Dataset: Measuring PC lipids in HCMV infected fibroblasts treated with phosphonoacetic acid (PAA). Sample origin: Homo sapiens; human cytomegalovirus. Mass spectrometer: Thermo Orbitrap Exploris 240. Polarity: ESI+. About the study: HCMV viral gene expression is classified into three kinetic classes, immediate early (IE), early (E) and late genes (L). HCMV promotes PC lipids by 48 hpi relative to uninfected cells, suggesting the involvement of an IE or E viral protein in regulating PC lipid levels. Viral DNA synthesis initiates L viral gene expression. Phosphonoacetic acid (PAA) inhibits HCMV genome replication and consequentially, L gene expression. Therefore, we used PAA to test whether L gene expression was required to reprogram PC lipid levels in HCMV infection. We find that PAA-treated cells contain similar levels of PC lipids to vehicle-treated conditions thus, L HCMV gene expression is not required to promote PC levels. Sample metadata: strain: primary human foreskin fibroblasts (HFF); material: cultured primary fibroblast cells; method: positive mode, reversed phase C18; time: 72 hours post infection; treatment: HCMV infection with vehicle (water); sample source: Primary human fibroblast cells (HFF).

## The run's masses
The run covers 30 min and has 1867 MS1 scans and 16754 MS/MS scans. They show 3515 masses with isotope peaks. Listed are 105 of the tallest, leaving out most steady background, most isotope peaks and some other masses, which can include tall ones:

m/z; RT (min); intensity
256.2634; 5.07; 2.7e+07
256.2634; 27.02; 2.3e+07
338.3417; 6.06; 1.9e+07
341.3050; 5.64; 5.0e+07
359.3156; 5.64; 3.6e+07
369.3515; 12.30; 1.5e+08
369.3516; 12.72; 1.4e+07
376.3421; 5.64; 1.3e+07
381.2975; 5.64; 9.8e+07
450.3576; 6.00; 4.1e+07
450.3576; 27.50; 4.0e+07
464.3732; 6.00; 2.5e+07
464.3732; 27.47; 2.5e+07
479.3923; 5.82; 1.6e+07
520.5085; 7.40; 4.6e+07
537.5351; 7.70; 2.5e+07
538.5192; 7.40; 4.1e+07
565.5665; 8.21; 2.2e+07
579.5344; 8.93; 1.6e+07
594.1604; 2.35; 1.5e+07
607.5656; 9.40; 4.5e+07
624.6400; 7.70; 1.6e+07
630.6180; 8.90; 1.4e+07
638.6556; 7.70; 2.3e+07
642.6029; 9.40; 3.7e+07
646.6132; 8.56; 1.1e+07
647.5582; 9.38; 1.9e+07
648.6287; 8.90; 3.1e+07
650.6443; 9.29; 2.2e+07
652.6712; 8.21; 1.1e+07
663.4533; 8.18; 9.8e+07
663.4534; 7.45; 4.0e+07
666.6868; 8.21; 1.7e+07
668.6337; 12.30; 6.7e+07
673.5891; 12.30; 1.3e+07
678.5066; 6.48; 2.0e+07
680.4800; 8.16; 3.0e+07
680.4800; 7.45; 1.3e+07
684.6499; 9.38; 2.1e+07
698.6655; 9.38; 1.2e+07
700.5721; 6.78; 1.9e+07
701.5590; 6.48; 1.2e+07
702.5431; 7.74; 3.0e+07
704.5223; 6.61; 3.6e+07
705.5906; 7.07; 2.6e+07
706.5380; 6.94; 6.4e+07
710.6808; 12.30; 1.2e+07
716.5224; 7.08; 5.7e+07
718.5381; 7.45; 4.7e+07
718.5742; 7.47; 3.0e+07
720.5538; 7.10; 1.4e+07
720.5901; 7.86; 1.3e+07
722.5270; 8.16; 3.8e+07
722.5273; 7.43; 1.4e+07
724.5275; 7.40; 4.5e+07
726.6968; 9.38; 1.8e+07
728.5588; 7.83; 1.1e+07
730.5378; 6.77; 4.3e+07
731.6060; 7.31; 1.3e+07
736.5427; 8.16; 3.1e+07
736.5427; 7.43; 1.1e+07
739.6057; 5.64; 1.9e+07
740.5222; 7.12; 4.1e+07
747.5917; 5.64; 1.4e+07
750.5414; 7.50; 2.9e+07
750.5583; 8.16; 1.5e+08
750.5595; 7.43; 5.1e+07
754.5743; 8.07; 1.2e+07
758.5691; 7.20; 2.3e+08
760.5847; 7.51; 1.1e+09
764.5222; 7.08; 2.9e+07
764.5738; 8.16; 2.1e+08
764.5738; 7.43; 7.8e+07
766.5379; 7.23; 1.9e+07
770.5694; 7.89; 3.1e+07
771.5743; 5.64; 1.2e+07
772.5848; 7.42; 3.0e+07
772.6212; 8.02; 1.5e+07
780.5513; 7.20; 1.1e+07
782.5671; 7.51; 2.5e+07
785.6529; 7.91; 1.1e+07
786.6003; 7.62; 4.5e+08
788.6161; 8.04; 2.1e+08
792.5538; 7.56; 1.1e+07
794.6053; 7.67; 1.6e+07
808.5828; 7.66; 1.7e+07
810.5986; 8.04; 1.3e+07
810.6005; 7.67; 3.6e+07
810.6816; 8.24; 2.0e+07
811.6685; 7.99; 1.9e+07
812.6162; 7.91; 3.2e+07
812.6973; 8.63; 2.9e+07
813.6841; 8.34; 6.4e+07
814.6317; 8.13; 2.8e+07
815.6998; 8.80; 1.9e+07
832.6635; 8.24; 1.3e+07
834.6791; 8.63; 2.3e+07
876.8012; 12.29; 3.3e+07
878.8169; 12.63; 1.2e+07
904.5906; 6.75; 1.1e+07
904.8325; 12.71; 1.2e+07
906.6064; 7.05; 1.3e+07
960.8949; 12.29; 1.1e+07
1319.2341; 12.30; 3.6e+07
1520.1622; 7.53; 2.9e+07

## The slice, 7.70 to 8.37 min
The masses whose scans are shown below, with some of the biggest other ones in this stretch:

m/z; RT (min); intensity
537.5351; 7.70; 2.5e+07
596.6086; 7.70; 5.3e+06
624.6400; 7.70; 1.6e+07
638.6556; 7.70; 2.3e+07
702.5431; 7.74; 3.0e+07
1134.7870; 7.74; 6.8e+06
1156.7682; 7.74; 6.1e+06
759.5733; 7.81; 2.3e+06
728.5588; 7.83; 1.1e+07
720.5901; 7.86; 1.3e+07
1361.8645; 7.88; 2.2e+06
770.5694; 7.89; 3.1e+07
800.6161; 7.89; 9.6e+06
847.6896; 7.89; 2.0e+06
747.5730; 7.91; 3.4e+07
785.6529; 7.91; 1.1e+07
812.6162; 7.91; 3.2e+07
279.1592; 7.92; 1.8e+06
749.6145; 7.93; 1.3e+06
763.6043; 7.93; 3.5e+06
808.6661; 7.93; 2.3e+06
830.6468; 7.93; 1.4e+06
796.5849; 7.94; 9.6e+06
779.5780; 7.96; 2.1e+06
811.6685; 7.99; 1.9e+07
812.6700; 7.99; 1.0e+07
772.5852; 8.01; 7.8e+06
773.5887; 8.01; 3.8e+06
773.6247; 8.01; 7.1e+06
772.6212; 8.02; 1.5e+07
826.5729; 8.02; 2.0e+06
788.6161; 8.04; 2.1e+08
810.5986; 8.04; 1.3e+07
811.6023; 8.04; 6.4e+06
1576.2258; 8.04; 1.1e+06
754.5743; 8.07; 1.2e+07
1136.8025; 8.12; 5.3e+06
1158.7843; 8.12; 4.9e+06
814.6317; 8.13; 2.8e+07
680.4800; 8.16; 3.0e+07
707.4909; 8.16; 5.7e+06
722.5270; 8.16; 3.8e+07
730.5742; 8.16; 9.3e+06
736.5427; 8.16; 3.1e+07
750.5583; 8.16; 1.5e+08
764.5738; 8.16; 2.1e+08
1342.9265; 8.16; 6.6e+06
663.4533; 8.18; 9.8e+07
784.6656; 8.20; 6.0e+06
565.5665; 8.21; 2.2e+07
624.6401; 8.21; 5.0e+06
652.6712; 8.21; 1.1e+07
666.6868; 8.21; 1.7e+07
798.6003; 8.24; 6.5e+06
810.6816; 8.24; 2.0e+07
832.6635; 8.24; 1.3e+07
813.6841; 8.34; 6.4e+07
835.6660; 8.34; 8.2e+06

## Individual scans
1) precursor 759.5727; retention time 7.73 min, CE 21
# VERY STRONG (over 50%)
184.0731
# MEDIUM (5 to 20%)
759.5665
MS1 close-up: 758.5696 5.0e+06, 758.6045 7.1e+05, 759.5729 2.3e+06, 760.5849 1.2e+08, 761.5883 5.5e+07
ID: Probably PC 34:2, C42H80NO8P, as [M+H]+. What was isolated is the M+1 isotope of that ion. Estimated probability 0.80.

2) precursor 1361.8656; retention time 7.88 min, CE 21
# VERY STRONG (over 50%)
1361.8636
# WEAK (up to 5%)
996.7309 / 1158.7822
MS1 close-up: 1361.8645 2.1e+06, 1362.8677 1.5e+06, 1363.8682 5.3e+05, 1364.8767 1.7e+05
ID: Likely formula C68H126N2O23 ([M+Na]+, ion C68H126N2NaO23+). Estimated probability 0.85.
Candidates for C68H126N2O23 [M+Na]+, with the chance of each:
- 5% iGb4Cer d18:1/24:0, CCCCCCCCCCCCCC=CC(O)C(COC1OC(CO)C(OC2OC(CO)C(O)C(OC3OC(CO)C(O)C(OC4OC(CO)C(O)C(O)C4NC(C)=O)C3O)C2O)C(O)C1O)NC(=O)CCCCCCCCCCCCCCCCCCCCCCC
- 5% Gb4Cer d18:1/24:0, CCCCCCCCCCCCCC=CC(O)C(COC1OC(CO)C(OC2OC(CO)C(OC3OC(CO)C(O)C(OC4OC(CO)C(O)C(O)C4NC(C)=O)C3O)C(O)C2O)C(O)C1O)NC(=O)CCCCCCCCCCCCCCCCCCCCCCC
- 90% none of these
Peak formulas, by exact mass:
- m/z 1361.8636 C68H126N2NaO23+ precursor
- m/z 996.7309 C54H103NNaO13+

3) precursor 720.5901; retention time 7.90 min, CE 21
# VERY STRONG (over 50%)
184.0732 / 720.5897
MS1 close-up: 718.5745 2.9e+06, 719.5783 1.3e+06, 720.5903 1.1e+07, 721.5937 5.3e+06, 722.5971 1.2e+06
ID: Probably PC O-32:0, C40H82NO7P, as [M+H]+. Estimated probability 0.72.
Peak formulas, by exact mass:
- m/z 720.5897 C40H83NO7P+ precursor
- m/z 184.0732 C5H15NO4P+

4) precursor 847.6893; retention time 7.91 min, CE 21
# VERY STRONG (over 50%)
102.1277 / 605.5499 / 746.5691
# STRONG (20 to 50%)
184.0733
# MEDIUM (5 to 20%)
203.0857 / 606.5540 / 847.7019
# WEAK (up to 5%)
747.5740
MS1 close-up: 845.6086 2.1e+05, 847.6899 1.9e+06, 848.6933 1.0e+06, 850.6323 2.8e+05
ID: Tentatively the lipid PC 39:1 (C47H92NO8P, [M+NH4]+). Estimated probability 0.50.
Peak formulas, by exact mass:
- m/z 746.5691 C41H81NO8P+
- m/z 605.5499 C39H73O4+
- m/z 203.0857 C16H11+
- m/z 184.0733 C5H15NO4P+
- m/z 102.1277 C6H16N+

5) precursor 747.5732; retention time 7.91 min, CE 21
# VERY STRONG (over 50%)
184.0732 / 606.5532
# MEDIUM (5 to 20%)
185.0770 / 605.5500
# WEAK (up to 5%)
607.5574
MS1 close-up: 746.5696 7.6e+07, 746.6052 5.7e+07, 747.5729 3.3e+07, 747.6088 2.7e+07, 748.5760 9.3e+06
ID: Tentative composition C41H81NO8P+. What was isolated is the M+1 isotope of that ion.

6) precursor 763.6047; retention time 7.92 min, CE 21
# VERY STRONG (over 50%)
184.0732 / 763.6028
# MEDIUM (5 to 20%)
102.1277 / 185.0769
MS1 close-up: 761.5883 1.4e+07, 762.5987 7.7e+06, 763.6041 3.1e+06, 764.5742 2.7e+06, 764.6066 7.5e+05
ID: Tentatively the lipid PC 34:0 (C42H84NO8P, [M+H]+). What was isolated is the M+1 isotope of that ion. Estimated probability 0.61.

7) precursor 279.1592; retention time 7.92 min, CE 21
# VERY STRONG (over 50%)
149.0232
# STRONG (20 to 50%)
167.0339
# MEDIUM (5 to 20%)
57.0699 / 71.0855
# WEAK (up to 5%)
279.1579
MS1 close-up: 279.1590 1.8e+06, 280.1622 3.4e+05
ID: Tentatively MEHP, CCCCC(CC)COC(=O)c1ccccc1C(=O)O (C16H22O4, [M+H]+). Estimated probability 0.67.
Candidates for C16H22O4 [M+H]+, with the chance of each:
- 67% MEHP, CCCCC(CC)COC(=O)c1ccccc1C(=O)O
- 4% Octyl hydrogen phthalate, CCCCCCCCOC(=O)c1ccccc1C(=O)O
- 29% none of these
Peak formulas, by exact mass:
- m/z 279.1579 C16H23O4+ precursor
- m/z 167.0339 C8H7O4+
- m/z 149.0232 C8H5O3+
- m/z 71.0855 C5H11+
- m/z 57.0699 C4H9+

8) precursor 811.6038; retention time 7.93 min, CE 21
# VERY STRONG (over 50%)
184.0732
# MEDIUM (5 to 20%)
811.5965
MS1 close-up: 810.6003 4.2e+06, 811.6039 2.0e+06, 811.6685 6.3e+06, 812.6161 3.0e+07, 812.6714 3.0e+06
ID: Lipid PC 38:4 (C46H84NO8P, [M+H]+); chains and positions are not fixed. What was isolated is the M+1 isotope of that ion. Estimated probability 0.91. The spectrum may be mixed.

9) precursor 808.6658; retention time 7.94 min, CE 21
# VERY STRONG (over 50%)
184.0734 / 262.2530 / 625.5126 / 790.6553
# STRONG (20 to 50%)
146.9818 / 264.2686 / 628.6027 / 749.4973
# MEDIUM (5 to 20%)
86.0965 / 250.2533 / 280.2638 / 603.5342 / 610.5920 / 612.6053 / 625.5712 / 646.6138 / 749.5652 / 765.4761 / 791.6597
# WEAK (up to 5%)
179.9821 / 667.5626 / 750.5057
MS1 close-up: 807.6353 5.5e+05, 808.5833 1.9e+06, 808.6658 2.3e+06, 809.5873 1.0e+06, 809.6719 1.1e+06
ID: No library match. No confident formula. Losses from the precursor: H2O to 790.6553, C6H12O6 to 628.6027. The spectrum may be mixed.

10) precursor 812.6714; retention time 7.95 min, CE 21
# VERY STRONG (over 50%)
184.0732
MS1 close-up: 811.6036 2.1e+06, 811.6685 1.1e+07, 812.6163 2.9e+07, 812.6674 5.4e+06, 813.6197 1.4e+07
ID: Probably SM 42:3;O2, C47H91N2O6P, as [M+H]+. What was isolated is the M+1 isotope of that ion. Estimated probability 0.88. The spectrum may be mixed.

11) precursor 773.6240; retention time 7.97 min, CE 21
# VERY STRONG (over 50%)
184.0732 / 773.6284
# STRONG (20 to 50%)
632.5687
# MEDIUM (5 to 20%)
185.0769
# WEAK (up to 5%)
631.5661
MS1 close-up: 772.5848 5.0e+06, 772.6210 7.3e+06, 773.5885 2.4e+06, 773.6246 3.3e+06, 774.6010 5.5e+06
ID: Probably PC O-36:2, C44H86NO7P, as [M+H]+. What was isolated is the M+1 isotope of that ion. Estimated probability 0.90.

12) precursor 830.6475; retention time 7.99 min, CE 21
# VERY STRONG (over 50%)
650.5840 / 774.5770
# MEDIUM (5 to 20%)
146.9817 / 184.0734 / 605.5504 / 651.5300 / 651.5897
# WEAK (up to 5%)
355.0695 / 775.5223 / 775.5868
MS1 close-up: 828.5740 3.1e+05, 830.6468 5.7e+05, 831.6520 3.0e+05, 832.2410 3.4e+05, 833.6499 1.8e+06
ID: Tentatively the lipid HexCer 42:3;O2 (C48H89NO8, [M+Na]+). Another ion of the same compound would help confirm this. Estimated probability 0.60.
Peak formulas, by exact mass:
- m/z 650.5840 C42H77NNaO2+
- m/z 605.5504 C39H73O4+

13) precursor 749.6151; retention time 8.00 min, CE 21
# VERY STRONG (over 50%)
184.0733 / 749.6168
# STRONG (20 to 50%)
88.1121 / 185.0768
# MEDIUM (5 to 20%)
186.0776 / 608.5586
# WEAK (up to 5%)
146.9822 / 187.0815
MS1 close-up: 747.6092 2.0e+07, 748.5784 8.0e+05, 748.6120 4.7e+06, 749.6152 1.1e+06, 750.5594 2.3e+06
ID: Tentative composition C41H86N2O7P+. Another ion of the same compound would help confirm this. Estimated probability 0.67.
Peak formulas, by exact mass:
- m/z 749.6168 C41H86N2O7P+ precursor
- m/z 184.0733 C5H15NO4P+
- m/z 88.1121 C5H14N+

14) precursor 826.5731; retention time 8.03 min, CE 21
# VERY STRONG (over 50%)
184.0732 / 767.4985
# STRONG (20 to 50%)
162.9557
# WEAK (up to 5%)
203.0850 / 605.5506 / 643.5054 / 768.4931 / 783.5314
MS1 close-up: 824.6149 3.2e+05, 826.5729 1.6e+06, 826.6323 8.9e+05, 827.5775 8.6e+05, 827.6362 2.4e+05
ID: Probably PC 36:1, C44H86NO8P, as [M+K]+. Another ion of the same compound would help confirm this. Estimated probability 0.88.
Peak formulas, by exact mass:
- m/z 768.4931 C40H76KNO8P+ (loss of C4H10)
- m/z 767.4985 C41H77KO8P+ (loss of C3H9N)
- m/z 605.5506 C39H73O4+
- m/z 162.9557 C2H5KO4P+

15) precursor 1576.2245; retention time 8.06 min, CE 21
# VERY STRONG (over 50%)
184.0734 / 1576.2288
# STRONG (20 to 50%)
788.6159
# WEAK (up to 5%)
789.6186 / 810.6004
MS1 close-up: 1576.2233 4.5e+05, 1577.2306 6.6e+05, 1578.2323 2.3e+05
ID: Comes out with scan 14, and together they fit one molecule, C44H86NO8P, as [M+K]+ there and [2M+H]+ here. Probably PC 36:1, C44H86NO8P, as [2M+H]+. Another ion of the same compound would help confirm this. Estimated probability 0.88.
Peak formulas, by exact mass:
- m/z 1576.2288 C88H173N2O16P2+ precursor
- m/z 184.0734 C5H15NO4P+

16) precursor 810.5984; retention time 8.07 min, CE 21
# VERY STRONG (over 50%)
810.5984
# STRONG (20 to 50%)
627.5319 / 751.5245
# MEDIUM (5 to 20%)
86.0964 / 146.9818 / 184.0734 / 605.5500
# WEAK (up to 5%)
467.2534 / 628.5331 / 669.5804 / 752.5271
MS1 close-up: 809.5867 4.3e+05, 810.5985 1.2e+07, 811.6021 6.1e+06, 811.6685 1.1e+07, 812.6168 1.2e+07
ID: Appears at about the same time as scan 14, and together they fit one molecule, C44H86NO8P, as [M+K]+ there and [M+Na]+ here. That would make the ion C44H86NNaO8P+.
Peak formulas, by exact mass:
- m/z 810.5984 C44H86NNaO8P+ precursor
- m/z 751.5245 C41H77NaO8P+ (loss of C3H9N)
- m/z 627.5319 C39H72NaO4+
- m/z 605.5500 C39H73O4+
- m/z 467.2534 C23H41NaO6P+
- m/z 146.9818 C2H5NaO4P+
- m/z 86.0964 C5H12N+

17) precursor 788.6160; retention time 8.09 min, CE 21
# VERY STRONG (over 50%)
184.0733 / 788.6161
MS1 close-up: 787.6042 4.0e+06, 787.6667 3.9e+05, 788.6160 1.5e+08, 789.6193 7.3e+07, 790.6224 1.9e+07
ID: Elutes with scan 14, and together they fit one molecule, C44H86NO8P, as [M+K]+ there and [M+H]+ here. That would make the ion C44H87NO8P+.
Peak formulas, by exact mass:
- m/z 788.6161 C44H87NO8P+ precursor
- m/z 184.0733 C5H15NO4P+

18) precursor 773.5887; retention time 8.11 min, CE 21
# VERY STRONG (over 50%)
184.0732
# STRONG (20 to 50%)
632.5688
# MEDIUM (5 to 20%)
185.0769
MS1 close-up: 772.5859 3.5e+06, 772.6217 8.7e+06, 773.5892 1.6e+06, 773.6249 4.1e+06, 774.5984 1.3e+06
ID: Ion formula C43H83NO8P+; adduct and structure open. Estimated probability 0.98. Likely class: Glycerophospholipids. What was isolated is the M+1 isotope of that ion. The spectrum may be mixed.

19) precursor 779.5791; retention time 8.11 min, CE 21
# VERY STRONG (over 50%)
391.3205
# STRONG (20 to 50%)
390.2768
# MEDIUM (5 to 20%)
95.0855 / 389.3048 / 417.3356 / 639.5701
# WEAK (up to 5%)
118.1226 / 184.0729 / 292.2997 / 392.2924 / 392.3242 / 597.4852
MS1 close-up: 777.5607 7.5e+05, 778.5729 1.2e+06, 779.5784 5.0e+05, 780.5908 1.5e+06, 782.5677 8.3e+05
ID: Tentative composition C45H81NO7P+. What was isolated is the M+1 isotope of that ion. Estimated probability 0.55.

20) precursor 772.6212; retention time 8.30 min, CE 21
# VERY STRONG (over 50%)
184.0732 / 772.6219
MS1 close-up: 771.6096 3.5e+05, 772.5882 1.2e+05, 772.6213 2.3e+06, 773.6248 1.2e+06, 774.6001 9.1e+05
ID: Likely formula C44H86NO7P ([M+H]+, ion C44H87NO7P+). Estimated probability 0.72.
Peak formulas, by exact mass:
- m/z 772.6219 C44H87NO7P+ precursor
- m/z 184.0732 C5H15NO4P+

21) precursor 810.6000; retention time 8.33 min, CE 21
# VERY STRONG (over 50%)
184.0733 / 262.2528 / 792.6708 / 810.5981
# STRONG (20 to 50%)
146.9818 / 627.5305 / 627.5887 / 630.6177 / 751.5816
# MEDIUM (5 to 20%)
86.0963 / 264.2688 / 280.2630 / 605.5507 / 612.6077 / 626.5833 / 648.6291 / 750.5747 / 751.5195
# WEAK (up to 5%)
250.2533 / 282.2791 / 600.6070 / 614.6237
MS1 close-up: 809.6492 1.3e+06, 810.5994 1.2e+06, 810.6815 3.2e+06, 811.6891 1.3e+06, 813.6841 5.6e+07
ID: This mass peaks at the same time as that of scan 14, and the two masses fit one molecule, C44H86NO8P, as [M+K]+ there and [M+Na]+ here. So this ion is probably C44H86NNaO8P+.
Peak formulas, by exact mass:
- m/z 810.5981 C44H86NNaO8P+ precursor
- m/z 648.6291 C42H82NO3+
- m/z 630.6177 C42H80NO2+
- m/z 627.5305 C39H72NaO4+
- m/z 626.5833 C40H77NNaO2+
- m/z 614.6237 C42H80NO+
- m/z 612.6077 C42H78NO+
- m/z 605.5507 C39H73O4+
- m/z 280.2630 C18H34NO+
- m/z 264.2688 C18H34N+
- m/z 262.2528 C18H32N+
- m/z 250.2533 C17H32N+
- m/z 146.9818 C2H5NaO4P+
- m/z 86.0963 C5H12N+

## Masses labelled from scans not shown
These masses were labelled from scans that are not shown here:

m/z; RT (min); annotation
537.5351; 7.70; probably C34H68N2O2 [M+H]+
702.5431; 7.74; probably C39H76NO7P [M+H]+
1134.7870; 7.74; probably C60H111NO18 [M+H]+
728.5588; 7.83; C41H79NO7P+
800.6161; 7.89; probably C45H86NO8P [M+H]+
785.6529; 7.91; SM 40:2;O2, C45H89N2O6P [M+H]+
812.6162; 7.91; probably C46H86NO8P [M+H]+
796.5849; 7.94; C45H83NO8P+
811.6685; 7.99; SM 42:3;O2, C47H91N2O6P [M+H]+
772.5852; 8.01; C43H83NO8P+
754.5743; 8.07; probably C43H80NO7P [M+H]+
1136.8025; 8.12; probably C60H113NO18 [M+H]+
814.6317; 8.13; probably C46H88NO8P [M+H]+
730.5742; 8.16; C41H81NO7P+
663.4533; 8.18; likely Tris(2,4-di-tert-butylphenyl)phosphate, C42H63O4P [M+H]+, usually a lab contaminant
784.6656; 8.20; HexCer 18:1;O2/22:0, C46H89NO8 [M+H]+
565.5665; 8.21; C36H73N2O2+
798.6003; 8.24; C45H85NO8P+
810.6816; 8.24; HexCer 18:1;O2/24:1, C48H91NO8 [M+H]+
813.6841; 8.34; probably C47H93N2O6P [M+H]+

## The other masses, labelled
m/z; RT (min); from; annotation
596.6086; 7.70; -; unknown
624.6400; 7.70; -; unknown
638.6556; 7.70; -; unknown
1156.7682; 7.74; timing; probably [M+Na]+ of the molecule that gives 1134.7870 (C60H111NO18)
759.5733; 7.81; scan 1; perhaps an isotope peak of C42H81NO8P+
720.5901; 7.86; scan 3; likely PC O-32:0, C40H82NO7P [M+H]+
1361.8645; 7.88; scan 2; probably C68H126N2O23 [M+Na]+
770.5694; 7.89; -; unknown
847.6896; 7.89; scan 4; tentatively PC 39:1, C47H92NO8P [M+NH4]+
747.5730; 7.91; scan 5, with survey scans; probably an isotope peak of 746.5697
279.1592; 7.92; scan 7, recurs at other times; tentatively MEHP, C16H22O4 [M+H]+, usually a lab contaminant (perhaps background, or a peak's tail)
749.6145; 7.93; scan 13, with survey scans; probably an isotope peak of 746.6054, and not the ion that its scan alone suggests
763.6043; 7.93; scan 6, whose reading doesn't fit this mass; unknown
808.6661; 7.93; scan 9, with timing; probably [M+H]+ of the molecule that gives 830.6468 (tentatively HexCer 42:3;O2)
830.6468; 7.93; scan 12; tentatively HexCer 42:3;O2, C48H89NO8 [M+Na]+
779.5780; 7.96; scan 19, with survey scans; probably an isotope peak of 778.5744
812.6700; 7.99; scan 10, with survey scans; probably an isotope peak of 811.6685
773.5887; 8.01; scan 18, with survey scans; probably an isotope peak of 772.5852
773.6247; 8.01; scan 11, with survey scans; probably an isotope peak of 772.6212
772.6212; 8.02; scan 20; probably C44H86NO7P [M+H]+
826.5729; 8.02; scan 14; likely PC 36:1, C44H86NO8P [M+K]+
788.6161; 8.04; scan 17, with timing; probably [M+H]+ of the molecule that gives 826.5729 (likely PC 36:1)
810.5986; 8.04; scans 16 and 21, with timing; probably [M+Na]+ of the molecule that gives 826.5729 (likely PC 36:1)
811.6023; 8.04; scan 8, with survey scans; probably an isotope peak of 810.5986
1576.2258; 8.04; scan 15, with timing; probably [2M+H]+ of the molecule that gives 826.5729 (likely PC 36:1)
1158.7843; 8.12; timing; probably [M+Na]+ of the molecule that gives 1136.8025 (C60H113NO18)
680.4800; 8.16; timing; probably [M+NH4]+ of the molecule that gives 663.4533 (likely Tris(2,4-di-tert-butylphenyl)phosphate), usually a lab contaminant
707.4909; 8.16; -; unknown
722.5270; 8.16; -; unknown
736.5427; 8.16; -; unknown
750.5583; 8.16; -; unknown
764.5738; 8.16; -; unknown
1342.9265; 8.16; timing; probably [2M+NH4]+ of the molecule that gives 663.4533 (likely Tris(2,4-di-tert-butylphenyl)phosphate), usually a lab contaminant
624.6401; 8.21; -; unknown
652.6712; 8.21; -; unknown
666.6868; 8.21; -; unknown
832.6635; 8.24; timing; probably [M+Na]+ of the molecule that gives 810.6816 (HexCer 18:1;O2/24:1)
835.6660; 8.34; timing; probably [M+Na]+ of the molecule that gives 813.6841 (C47H93N2O6P)

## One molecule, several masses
- At 7.74 min, 2 masses probably come from one molecule, C60H111NO18: 1134.7870 [M+H]+ and 1156.7682 [M+Na]+.
- At 7.93 min, 2 masses probably come from one molecule, tentatively HexCer 42:3;O2 (C48H89NO8): 830.6468 [M+Na]+ and 808.6661 [M+H]+.
- At 8.02 min, 4 masses probably come from one molecule, likely PC 36:1 (C44H86NO8P): 826.5729 [M+K]+, 788.6161 [M+H]+, 810.5986 [M+Na]+ and 1576.2258 [2M+H]+.
- At 8.12 min, 2 masses probably come from one molecule, C60H113NO18: 1136.8025 [M+H]+ and 1158.7843 [M+Na]+.
- At 8.18 min, 3 masses probably come from one molecule, likely Tris(2,4-di-tert-butylphenyl)phosphate (C42H63O4P), usually a lab contaminant: 663.4533 [M+H]+, 680.4800 [M+NH4]+ and 1342.9265 [2M+NH4]+.
- At 8.24 min, 2 masses probably come from one molecule, HexCer 18:1;O2/24:1 (C48H91NO8): 810.6816 [M+H]+ and 832.6635 [M+Na]+.
- At 8.34 min, 2 masses probably come from one molecule, C47H93N2O6P: 813.6841 [M+H]+ and 835.6660 [M+Na]+.